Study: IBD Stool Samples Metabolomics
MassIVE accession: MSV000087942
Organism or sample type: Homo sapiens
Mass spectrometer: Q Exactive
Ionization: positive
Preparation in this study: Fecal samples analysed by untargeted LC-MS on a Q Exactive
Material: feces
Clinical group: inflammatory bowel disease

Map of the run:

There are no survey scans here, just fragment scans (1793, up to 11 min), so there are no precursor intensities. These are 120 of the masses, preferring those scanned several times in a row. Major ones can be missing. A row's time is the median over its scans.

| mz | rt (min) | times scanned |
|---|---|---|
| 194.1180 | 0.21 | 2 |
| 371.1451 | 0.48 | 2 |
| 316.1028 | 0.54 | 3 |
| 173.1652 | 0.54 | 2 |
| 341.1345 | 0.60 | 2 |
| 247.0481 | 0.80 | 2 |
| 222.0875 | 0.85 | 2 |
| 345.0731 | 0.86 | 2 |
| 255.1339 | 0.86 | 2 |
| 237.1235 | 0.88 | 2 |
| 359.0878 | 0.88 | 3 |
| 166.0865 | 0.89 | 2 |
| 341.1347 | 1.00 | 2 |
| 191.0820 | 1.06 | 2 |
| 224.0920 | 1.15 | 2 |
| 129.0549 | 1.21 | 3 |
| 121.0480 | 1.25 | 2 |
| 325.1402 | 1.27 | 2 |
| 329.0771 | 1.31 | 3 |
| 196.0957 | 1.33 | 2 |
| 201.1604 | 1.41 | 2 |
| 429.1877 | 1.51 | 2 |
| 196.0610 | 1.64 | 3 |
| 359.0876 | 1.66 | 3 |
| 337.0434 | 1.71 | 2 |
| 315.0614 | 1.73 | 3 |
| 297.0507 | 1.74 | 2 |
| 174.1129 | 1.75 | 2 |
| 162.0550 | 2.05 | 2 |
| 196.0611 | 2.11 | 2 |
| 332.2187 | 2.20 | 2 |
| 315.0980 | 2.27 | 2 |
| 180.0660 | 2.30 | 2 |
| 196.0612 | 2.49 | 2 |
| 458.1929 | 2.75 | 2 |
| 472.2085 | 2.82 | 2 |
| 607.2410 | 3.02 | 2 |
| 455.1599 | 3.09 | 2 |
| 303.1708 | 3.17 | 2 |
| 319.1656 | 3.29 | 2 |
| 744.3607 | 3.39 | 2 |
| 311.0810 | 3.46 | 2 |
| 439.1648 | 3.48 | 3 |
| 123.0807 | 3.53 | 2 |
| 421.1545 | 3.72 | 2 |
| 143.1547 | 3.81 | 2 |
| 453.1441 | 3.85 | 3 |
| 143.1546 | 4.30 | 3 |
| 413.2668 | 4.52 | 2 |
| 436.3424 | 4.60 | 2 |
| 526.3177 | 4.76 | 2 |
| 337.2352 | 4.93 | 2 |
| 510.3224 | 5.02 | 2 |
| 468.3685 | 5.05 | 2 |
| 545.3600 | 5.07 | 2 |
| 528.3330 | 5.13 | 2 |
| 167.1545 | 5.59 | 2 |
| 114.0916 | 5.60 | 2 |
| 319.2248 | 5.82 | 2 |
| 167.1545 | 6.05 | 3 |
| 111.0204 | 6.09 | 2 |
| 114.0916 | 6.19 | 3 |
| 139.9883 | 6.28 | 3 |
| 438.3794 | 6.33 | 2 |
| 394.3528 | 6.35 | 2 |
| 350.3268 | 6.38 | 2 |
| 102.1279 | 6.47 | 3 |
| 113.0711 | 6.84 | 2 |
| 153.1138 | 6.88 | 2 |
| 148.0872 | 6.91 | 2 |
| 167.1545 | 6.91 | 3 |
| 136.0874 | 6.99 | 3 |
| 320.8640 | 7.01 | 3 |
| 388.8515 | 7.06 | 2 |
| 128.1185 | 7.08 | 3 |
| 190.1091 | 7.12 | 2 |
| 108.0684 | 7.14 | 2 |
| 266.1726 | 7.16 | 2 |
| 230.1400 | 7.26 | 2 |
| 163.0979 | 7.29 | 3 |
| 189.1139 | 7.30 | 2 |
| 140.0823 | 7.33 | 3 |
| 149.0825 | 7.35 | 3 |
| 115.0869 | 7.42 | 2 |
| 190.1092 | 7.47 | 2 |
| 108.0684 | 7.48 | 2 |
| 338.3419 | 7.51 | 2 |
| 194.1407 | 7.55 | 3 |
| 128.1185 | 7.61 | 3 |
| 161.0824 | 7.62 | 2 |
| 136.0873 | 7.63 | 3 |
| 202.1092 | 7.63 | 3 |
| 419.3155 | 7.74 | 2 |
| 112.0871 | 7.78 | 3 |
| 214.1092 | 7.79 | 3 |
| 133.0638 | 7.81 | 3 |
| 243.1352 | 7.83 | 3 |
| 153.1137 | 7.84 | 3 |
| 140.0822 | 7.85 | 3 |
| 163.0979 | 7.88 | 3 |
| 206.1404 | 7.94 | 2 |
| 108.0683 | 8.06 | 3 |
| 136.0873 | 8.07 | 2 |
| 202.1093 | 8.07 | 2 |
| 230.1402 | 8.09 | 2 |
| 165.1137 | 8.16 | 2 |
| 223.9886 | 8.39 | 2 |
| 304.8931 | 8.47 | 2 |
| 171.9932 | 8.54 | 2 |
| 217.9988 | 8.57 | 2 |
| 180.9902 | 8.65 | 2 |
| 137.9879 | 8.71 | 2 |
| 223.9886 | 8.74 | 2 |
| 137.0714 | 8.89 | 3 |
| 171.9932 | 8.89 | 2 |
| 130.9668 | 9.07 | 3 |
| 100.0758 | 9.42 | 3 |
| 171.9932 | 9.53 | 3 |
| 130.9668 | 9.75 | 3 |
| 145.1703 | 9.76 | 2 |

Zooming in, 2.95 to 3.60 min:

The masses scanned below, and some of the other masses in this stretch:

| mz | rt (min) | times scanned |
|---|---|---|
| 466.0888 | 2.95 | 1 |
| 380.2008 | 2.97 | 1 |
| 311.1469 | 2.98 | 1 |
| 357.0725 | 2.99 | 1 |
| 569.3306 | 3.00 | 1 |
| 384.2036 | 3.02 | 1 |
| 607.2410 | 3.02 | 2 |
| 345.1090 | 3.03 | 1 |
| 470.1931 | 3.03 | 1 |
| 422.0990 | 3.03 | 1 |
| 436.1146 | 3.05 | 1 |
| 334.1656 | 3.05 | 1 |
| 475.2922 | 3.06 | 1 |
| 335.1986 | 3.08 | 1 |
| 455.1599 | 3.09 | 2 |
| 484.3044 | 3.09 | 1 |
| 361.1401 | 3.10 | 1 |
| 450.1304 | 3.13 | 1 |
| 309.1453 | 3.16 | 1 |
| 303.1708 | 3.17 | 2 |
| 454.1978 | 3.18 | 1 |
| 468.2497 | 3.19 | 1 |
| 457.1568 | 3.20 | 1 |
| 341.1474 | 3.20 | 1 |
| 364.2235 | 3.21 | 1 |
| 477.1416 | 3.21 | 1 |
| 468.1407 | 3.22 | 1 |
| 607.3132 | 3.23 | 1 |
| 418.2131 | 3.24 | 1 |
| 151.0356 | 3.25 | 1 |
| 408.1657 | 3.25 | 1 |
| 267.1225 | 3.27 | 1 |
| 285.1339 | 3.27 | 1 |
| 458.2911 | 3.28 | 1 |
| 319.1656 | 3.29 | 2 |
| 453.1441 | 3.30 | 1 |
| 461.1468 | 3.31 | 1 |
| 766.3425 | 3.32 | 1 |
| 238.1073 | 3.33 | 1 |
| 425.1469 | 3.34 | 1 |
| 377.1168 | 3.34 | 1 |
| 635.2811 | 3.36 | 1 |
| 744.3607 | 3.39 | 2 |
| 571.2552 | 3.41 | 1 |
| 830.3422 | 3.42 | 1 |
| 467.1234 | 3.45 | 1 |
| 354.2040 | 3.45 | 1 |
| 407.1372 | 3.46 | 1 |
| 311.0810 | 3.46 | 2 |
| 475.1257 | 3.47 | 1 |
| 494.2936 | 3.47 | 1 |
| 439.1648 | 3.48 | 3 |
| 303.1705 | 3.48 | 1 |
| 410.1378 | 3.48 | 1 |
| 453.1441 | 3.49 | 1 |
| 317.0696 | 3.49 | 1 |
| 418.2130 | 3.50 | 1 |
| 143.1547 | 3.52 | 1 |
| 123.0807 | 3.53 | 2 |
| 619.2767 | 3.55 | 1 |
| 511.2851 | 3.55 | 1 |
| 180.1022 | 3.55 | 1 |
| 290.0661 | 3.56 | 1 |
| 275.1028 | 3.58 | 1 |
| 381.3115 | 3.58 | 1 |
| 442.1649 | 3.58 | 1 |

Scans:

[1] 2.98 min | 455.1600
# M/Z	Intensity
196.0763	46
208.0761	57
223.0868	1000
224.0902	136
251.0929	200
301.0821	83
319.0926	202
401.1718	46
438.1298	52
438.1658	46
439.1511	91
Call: Ion C22H24ClN6O3+, likely [M+H]+ of C22H23ClN6O3; structure open.
Peak assignments: 196.0763 C13H10NO+; 208.0761 C14H10NO+; 223.0868 C14H11N2O+; 251.0929 C14H11N4O+; 301.0821 C10H14ClN6O3+; 401.1718 C22H21N6O2+

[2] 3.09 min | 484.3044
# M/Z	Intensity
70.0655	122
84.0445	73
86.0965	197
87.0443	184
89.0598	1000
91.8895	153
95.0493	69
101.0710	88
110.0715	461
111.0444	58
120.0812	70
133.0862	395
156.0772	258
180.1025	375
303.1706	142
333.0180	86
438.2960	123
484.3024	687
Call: Ion formula probably C24H42N3O7+. This scan alone may not settle the call.
Peak assignments: 70.0655 C4H8N+; 84.0445 C4H6NO+; 86.0965 C5H12N+; 87.0443 C4H7O2+; 95.0493 C6H7O+; 101.0710 C4H9N2O+; 110.0715 C5H8N3+; 111.0444 C6H7O2+; 120.0812 C8H10N+; 156.0772 C6H10N3O2+; 180.1025 C10H14NO2+; 438.2960 C23H40N3O5+ loss of CH2O2; 484.3024 C24H42N3O7+ (precursor)

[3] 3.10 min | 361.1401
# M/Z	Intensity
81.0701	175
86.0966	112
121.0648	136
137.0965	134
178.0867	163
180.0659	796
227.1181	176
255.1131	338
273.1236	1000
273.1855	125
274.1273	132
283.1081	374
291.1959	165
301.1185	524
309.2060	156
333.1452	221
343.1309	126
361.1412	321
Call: Ion C18H21N2O6+, likely [M+H]+ of C18H20N2O6; structure open.
Peak assignments: 81.0701 C6H9+; 86.0966 C5H12N+; 121.0648 C8H9O+; 137.0965 C9H13O+; 178.0867 C10H12NO2+; 180.0659 C9H10NO3+; 227.1181 C14H15N2O+; 255.1131 C15H15N2O2+; 273.1236 C15H17N2O3+ loss of C3H4O3; 283.1081 C16H15N2O3+ loss of C2H6O3; 301.1185 C16H17N2O4+ loss of C2H4O2; 333.1452 C17H21N2O5+ loss of CO; 343.1309 C18H19N2O5+ loss of H2O; 361.1412 C18H21N2O6+ (precursor)

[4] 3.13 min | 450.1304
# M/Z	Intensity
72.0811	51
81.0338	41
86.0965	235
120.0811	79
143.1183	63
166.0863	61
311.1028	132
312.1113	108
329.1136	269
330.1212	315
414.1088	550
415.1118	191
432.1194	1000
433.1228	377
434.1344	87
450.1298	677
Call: Precursor loses H2O to 432.1194, 2 H2O to 414.1088. By mass alone: 143.1183 C7H15N2O+, 120.0811 C8H10N+, 86.0965 C5H12N+, 72.0811 C4H10N+. Commonly read as 86.0965 (leucine or isoleucine immonium), though other structures fit.

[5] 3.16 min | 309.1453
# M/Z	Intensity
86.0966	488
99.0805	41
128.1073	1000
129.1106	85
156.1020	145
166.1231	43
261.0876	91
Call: Ion formula probably C15H21N2O5+. The call may need more than this one scan.
Peak assignments: 86.0966 C5H12N+; 99.0805 C6H11O+; 128.1073 C7H14NO+; 156.1020 C8H14NO2+; 166.1231 C10H16NO+; 261.0876 C13H13N2O4+

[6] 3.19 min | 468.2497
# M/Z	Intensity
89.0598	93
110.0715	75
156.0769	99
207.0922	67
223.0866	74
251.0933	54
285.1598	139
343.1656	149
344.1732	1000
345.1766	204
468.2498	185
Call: Ion formula probably C26H34N3O5+. This scan alone may not settle the call.
Peak assignments: 110.0715 C5H8N3+; 156.0769 C6H10N3O2+; 207.0922 C14H11N2+; 223.0866 C14H11N2O+; 285.1598 C17H21N2O2+; 343.1656 C19H23N2O4+; 344.1732 C19H24N2O4+•; 468.2498 C26H34N3O5+ (precursor)

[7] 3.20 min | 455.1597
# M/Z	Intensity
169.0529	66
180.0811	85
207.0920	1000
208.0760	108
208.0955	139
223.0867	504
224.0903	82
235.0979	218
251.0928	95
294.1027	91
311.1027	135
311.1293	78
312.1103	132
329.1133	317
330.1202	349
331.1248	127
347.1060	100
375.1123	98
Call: Ion C22H24ClN6O3+, likely [M+H]+ of C22H23ClN6O3; structure open.
Peak assignments: 169.0529 C8H10ClN2+; 180.0811 C13H10N+; 207.0920 C14H11N2+; 208.0760 C14H10NO+; 223.0867 C14H11N2O+; 235.0979 C14H11N4+; 251.0928 C14H11N4O+; 294.1027 C20H12N3+; 311.1027 C12H16ClN6O2+; 311.1293 C20H15N4+; 329.1133 C12H18ClN6O3+; 330.1202 C12H19ClN6O3+•; 347.1060 C20H16ClN4+; 375.1123 C20H16ClN6+

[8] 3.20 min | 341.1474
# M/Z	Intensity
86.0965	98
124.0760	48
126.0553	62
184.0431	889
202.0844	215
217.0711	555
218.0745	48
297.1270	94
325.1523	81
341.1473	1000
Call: Ion formula probably C17H22N2NaO4+. This scan alone may not settle the call.

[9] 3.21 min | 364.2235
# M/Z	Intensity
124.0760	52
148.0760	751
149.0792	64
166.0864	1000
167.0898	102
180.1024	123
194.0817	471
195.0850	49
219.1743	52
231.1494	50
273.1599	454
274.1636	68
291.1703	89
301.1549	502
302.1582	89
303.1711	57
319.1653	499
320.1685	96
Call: Precursor loses C2H7N to 319.1653, C3H9NO2 to 273.1599. Candidate ion formulas, none certain: C19H30N3O4+ 0.62. If right, neutral C19H29N3O4, [M+H]+. Assuming C19H30N3O4+: peaks explained: 319.1653 C17H23N2O4+, 303.1711 C17H23N2O3+, 301.1549 C17H21N2O3+, 291.1703 C16H23N2O3+, 273.1599 C16H21N2O2+, 231.1494 C14H19N2O+, 219.1743 C15H23O+, 194.0817 C10H12NO3+, 180.1024 C10H14NO2+, 166.0864 C9H12NO2+, 148.0760 C9H10NO+, 124.0760 C7H10NO+.

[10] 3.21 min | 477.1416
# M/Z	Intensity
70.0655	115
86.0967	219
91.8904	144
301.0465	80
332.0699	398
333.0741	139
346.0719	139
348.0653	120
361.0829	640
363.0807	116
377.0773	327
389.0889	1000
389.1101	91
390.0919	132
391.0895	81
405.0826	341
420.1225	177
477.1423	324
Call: By mass alone: 86.0967 C5H12N+, 70.0655 C4H8N+. Commonly read as 86.0967 (leucine or isoleucine immonium), though other structures fit.

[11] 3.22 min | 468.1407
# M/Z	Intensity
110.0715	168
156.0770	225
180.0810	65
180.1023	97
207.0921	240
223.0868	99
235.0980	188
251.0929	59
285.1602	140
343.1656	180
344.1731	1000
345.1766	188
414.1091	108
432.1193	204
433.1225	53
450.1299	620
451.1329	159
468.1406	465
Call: Precursor loses H2O to 450.1299, 2 H2O to 432.1193, 3 H2O to 414.1091. By mass alone: 156.0770 C6H10N3O2+, 110.0715 C5H8N3+. Commonly read as 110.0715 (histidine immonium), though other structures fit.

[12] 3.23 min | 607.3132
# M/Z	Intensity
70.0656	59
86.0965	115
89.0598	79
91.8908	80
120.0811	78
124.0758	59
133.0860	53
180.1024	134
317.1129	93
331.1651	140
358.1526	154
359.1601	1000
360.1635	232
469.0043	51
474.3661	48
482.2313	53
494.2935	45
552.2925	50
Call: Ion C33H43N4O7+, likely [M+H]+ of C33H42N4O7; structure open.
Peak assignments: 70.0656 C4H8N+; 86.0965 C5H12N+; 120.0811 C8H10N+; 124.0758 C7H10NO+; 180.1024 C10H14NO2+; 317.1129 C16H17N2O5+; 331.1651 C18H23N2O4+; 358.1526 C19H22N2O5+•; 359.1601 C19H23N2O5+

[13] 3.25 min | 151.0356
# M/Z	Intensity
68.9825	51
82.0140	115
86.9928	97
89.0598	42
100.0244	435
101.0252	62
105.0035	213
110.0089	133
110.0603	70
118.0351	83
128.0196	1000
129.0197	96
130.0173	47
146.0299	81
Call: Likely magnesium adduct ion: MgC5H7N2O2+.

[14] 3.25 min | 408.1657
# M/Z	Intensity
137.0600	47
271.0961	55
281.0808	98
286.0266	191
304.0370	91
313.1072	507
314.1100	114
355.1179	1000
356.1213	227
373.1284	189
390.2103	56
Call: Ion C20H26NO8+, likely [M+NH4]+ of C20H22O8; structure open.
Chance of each structure for C20H22O8 [M+NH4]+: COc1cc(CCC(=O)O)cc(-c2cc(CCC(=O)O)cc(OC)c2O)c1O (0.34); COc1ccc(-c2c(C(=O)O)cc(OC)c(OC)c2OC)c(CCC(=O)O)c1 (0.05); none of these (0.61)
Peak assignments: 137.0600 C8H9O2+; 271.0961 C16H15O4+; 281.0808 C17H13O4+; 313.1072 C18H17O5+; 355.1179 C20H19O6+ loss of 2 H2O + NH3; 373.1284 C20H21O7+ loss of H2O + NH3

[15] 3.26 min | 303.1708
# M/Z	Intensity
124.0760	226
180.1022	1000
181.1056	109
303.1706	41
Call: Ion formula probably C17H23N2O3+.
Peak assignments: 124.0760 C7H10NO+; 180.1022 C10H14NO2+; 303.1706 C17H23N2O3+ (precursor)

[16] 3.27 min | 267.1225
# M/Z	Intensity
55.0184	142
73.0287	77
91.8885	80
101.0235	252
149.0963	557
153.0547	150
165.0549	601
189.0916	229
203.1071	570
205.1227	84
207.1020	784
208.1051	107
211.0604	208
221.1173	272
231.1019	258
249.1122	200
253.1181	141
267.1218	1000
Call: Ion formula probably C14H19O5+.
Peak assignments: 55.0184 C3H3O+; 73.0287 C3H5O2+; 101.0235 C4H5O3+; 149.0963 C10H13O+; 153.0547 C8H9O3+; 165.0549 C9H9O3+; 189.0916 C12H13O2+ loss of C2H6O3; 203.1071 C13H15O2+ loss of CH2O2 + H2O; 205.1227 C13H17O2+ loss of CH2O3; 207.1020 C12H15O3+ loss of C2H4O2; 211.0604 C10H11O5+ loss of C4H8; 221.1173 C13H17O3+ loss of CH2O2; 231.1019 C14H15O3+ loss of 2 H2O; 249.1122 C14H17O4+ loss of H2O; 267.1218 C14H19O5+ (precursor)

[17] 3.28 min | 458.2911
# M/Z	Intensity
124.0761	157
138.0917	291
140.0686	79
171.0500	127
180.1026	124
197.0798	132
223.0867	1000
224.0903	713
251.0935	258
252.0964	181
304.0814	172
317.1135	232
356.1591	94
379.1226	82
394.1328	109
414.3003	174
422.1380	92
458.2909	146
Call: Ion formula probably C27H40NO5+. This scan alone may not settle the call.

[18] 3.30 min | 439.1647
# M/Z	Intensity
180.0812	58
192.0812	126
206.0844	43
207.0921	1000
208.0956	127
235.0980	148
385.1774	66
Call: [M+H]+ of C22H23ClN6O2; a weak lead is CC(O)CCc1nc(Cl)c(CO)n1Cc1ccc(-c2ccccc2-c2nn[nH]n2)cc1 or something close to it.
Chance of each structure for C22H23ClN6O2 [M+H]+: CC(O)CCc1nc(Cl)c(CO)n1Cc1ccc(-c2ccccc2-c2nn[nH]n2)cc1 (0.41); CCCC(O)c1nc(Cl)c(CO)n1Cc1ccc(-c2ccccc2-c2nn[nH]n2)cc1 (0.06); none of these (0.53)
Peak assignments: 180.0812 C13H10N+; 192.0812 C14H10N+; 207.0921 C14H11N2+; 235.0980 C14H11N4+; 385.1774 C22H21N6O+

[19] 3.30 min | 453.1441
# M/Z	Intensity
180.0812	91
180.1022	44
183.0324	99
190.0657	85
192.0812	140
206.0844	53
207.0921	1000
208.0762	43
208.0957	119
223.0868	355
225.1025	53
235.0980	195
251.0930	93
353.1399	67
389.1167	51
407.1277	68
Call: Ion C22H22ClN6O3+, likely [M+H]+ of C22H21ClN6O3; structure open.
Peak assignments: 180.0812 C13H10N+; 183.0324 C8H8ClN2O+; 190.0657 C14H8N+; 192.0812 C14H10N+; 207.0921 C14H11N2+; 208.0762 C14H10NO+; 223.0868 C14H11N2O+; 225.1025 C14H13N2O+; 235.0980 C14H11N4+; 251.0930 C14H11N4O+; 353.1399 C22H17N4O+

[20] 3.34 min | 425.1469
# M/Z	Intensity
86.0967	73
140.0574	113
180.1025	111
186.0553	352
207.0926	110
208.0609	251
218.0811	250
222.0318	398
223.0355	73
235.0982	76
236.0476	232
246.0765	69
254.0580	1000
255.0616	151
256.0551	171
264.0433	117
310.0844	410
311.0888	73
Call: Ion C20H26ClN2O6+, likely [M+H]+ of C20H25ClN2O6; structure open.
Chance of each structure for C20H25ClN2O6 [M+H]+: CCOC(=O)C1=C(COCCN)NC(C)=C(C(=O)OC)C1c1cccc(O)c1Cl (0.19); CCOC(=O)C1=C(COCCN)NC(C)=C(C(=O)OC)C1c1ccc(O)cc1Cl (in silico) (0.06); CCOC(=O)C1=C(COCCN)NC(C)=C(C(=O)OC)C1c1cc(O)ccc1Cl (in silico) (0.06); none of these (0.69)
Peak assignments: 86.0967 C5H12N+; 140.0574 C6H8N2O2+•; 180.1025 C10H14NO2+; 186.0553 C11H8NO2+; 207.0926 C14H11N2+; 208.0609 C10H10NO4+; 218.0811 C12H12NO3+; 222.0318 C11H9ClNO2+; 236.0476 C12H11ClNO2+; 246.0765 C13H12NO4+; 254.0580 C12H13ClNO3+; 264.0433 C13H11ClNO3+; 310.0844 C15H17ClNO4+

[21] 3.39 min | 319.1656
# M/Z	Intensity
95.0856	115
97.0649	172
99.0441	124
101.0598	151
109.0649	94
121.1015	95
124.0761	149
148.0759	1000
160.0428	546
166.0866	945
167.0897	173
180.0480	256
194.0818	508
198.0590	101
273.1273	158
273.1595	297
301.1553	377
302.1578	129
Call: Composition C17H23N2O4+; not identified further.
Chance of each structure for C17H22N2O4 [M+H]+: CCc1c(Cc2[nH]c(C(=O)O)c(C)c2CC)[nH]c(C(=O)O)c1C (0.15); none of these (0.85)
Peak assignments: 95.0856 C7H11+; 97.0649 C6H9O+; 99.0441 C5H7O2+; 101.0598 C5H9O2+; 109.0649 C7H9O+; 121.1015 C9H13+; 124.0761 C7H10NO+; 148.0759 C9H10NO+; 166.0866 C9H12NO2+; 194.0818 C10H12NO3+; 273.1595 C16H21N2O2+ loss of CH2O2; 301.1553 C17H21N2O3+ loss of H2O

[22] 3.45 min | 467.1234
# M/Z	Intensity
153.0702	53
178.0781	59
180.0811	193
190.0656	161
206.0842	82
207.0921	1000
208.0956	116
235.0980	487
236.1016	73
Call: Ion formula probably C22H20ClN6O4+.
Chance of each structure for C22H19ClN6O4 [M+H]+: O=Cc1c(Cl)nc(C(O)CCC(=O)O)n1Cc1ccc(-c2ccccc2-c2nn[nH]n2)cc1 (in silico) (0.10); none of these (0.90)
Peak assignments: 153.0702 C12H9+; 180.0811 C13H10N+; 190.0656 C14H8N+; 207.0921 C14H11N2+; 235.0980 C14H11N4+

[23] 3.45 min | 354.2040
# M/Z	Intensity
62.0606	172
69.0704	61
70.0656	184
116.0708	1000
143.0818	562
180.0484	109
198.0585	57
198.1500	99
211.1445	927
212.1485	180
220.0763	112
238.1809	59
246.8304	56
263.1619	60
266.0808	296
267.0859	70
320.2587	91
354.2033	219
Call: By mass alone: 143.0818 C6H11N2O2+, 116.0708 C5H10NO2+, 70.0656 C4H8N+, 69.0704 C5H9+, 62.0606 C2H8NO+. Commonly read as 70.0656 (proline immonium), though other structures fit.

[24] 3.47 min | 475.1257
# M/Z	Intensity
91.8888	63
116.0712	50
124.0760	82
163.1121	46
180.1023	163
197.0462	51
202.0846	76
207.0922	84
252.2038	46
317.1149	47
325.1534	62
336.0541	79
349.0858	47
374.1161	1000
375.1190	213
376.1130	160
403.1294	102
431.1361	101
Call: Ion C22H21ClN6NaO3+, likely [M+Na]+ of C22H21ClN6O3; structure open.
Chance of each structure for C22H21ClN6O3 [M+Na]+: CC(O)CCc1nc(Cl)c(C(=O)O)n1Cc1ccc(-c2ccccc2-c2nn[nH]n2)cc1 (in silico) (0.11); CCCCc1nc(Cl)c(OC(=O)O)n1Cc1ccc(-c2ccccc2-c2nn[nH]n2)cc1 (0.06); CCC(O)Cc1nc(Cl)c(C(=O)O)n1Cc1ccc(-c2ccccc2-c2nn[nH]n2)cc1 (in silico) (0.05); none of these (0.78)
Peak assignments: 116.0712 C5H10NO2+; 124.0760 C7H10NO+; 163.1121 C11H15O+; 202.0846 C10H13NNaO2+; 349.0858 C19H14ClN4O+; 431.1361 C21H21ClN6NaO+ loss of CO2

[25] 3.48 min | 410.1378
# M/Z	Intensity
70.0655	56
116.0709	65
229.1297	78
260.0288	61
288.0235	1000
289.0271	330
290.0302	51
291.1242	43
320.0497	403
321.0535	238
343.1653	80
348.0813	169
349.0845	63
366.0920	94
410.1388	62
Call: By mass alone: 116.0709 C5H10NO2+, 70.0655 C4H8N+.

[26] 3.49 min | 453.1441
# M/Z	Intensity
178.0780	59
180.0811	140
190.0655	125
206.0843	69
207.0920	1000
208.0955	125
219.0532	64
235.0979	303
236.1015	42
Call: Elutes with scan 24, and together they fit one molecule, C22H21ClN6O3, as [M+Na]+ there and [M+H]+ here. The ion is then C22H22ClN6O3+.
Peak assignments: 180.0811 C13H10N+; 190.0655 C14H8N+; 207.0920 C14H11N2+; 219.0532 C8H12ClN2O3+; 235.0979 C14H11N4+

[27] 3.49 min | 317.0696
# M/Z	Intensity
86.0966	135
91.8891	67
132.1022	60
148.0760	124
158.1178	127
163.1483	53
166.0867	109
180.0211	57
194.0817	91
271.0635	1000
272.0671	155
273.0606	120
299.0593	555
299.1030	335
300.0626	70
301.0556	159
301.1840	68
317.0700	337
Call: Ion C16H14ClN2O3+, likely [M+H]+ of C16H13ClN2O3; structure open.
Peak assignments: 148.0760 C9H10NO+; 180.0211 C9H7ClNO+; 194.0817 C10H12NO3+; 271.0635 C15H12ClN2O+ loss of CH2O2; 299.0593 C16H12ClN2O2+ loss of H2O; 317.0700 C16H14ClN2O3+ (precursor)

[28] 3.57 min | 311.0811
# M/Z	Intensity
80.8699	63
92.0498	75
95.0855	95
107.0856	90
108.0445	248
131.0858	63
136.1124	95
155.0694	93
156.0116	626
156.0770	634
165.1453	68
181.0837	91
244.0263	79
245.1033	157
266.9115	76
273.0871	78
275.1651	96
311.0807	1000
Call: C12H14N4O4S, [M+H]+: Sulfadimethoxine or an isomer (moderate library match). N(c1cc(OC)nc(OC)n1)S(=O)(=O)c1ccc(N)cc1 The isomer Sulfadoxine (COc1ncnc(NS(=O)(=O)c2ccc(N)cc2)c1OC) fits about as well.
Peak assignments: 92.0498 C6H6N+; 108.0445 C6H6NO+; 155.0694 C6H9N3O2+•; 156.0116 C6H6NO2S+; 156.0770 C6H10N3O2+; 245.1033 C12H13N4O2+ loss of H2O2S; 311.0807 C12H15N4O4S+ (precursor)

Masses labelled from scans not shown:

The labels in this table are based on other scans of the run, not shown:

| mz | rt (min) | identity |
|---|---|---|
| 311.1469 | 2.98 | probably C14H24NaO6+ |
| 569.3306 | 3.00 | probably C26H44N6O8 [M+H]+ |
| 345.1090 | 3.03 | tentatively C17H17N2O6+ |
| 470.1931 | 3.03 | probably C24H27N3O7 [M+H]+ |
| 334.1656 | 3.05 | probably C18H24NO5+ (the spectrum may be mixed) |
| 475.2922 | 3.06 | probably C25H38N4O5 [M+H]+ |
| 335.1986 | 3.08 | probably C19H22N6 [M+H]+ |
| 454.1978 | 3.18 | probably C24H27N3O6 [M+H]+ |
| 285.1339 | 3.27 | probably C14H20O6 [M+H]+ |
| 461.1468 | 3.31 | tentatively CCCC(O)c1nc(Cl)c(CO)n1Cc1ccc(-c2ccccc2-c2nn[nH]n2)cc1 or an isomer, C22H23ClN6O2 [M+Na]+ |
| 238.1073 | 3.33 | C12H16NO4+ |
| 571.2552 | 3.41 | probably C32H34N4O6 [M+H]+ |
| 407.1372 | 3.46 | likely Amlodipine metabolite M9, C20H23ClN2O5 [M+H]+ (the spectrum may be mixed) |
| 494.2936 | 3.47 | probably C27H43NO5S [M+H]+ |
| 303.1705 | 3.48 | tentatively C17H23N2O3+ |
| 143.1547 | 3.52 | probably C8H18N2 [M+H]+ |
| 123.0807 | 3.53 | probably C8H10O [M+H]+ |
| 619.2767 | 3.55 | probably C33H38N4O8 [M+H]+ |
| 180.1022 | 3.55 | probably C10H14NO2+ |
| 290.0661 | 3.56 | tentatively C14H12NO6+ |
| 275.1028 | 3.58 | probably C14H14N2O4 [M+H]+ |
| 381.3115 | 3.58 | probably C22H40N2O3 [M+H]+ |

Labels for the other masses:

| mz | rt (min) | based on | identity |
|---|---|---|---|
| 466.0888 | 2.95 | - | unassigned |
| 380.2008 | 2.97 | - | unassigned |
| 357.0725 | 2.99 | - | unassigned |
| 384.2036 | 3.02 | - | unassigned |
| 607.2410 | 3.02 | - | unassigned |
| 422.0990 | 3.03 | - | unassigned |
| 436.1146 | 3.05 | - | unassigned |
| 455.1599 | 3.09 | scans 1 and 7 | probably C22H23ClN6O3 [M+H]+ |
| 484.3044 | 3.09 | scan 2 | tentatively C24H42N3O7+ |
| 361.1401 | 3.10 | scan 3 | probably C18H20N2O6 [M+H]+ |
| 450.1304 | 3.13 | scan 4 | unassigned |
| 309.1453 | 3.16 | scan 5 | tentatively C15H21N2O5+ |
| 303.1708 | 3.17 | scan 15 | tentatively C17H23N2O3+ |
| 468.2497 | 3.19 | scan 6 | tentatively C26H34N3O5+ |
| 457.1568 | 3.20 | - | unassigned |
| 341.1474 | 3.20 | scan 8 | tentatively C17H22N2NaO4+ |
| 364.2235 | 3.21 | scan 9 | unassigned |
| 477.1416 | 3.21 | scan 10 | unassigned |
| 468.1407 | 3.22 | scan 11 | unassigned |
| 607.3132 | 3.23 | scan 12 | probably C33H42N4O7 [M+H]+ |
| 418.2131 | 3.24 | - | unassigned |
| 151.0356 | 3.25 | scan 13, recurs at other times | probably a magnesium adduct ion (perhaps background, or a peak's tail) |
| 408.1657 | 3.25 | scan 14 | probably C20H22O8 [M+NH4]+ |
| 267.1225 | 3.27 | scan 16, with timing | probably [M+H-H2O]+ of the molecule that gives 285.1339 (C14H20O6) |
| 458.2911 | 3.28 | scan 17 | tentatively C27H40NO5+ |
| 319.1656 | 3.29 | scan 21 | C17H23N2O4+ |
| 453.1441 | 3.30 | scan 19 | probably C22H21ClN6O3 [M+H]+ |
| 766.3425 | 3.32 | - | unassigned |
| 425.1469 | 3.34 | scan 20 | probably C20H25ClN2O6 [M+H]+ |
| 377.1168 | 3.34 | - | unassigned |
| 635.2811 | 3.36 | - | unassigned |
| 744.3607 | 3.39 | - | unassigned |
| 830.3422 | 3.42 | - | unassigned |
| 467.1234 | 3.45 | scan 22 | tentatively C22H20ClN6O4+ |
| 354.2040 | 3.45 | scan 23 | unassigned |
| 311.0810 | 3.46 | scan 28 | tentatively Sulfadimethoxine or an isomer, C12H14N4O4S [M+H]+, often an added standard |
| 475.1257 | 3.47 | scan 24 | probably C22H21ClN6O3 [M+Na]+ |
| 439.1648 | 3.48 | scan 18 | tentatively CC(O)CCc1nc(Cl)c(CO)n1Cc1ccc(-c2ccccc2-c2nn[nH]n2)cc1 or an isomer, C22H23ClN6O2 [M+H]+ |
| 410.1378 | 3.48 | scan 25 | unassigned |
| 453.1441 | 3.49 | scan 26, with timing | probably [M+H]+ of the molecule that gives 475.1257 (C22H21ClN6O3) |
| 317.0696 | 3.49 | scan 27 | probably C16H13ClN2O3 [M+H]+ |
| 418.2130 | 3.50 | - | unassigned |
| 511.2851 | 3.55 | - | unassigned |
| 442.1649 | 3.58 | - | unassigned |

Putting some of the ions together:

- At 3.27 min, 2 masses probably come from one molecule, C14H20O6: 285.1339 [M+H]+ and 267.1225 [M+H-H2O]+.
- At 3.47 min, 2 masses probably come from one molecule, C22H21ClN6O3: 475.1257 [M+Na]+ and 453.1441 [M+H]+.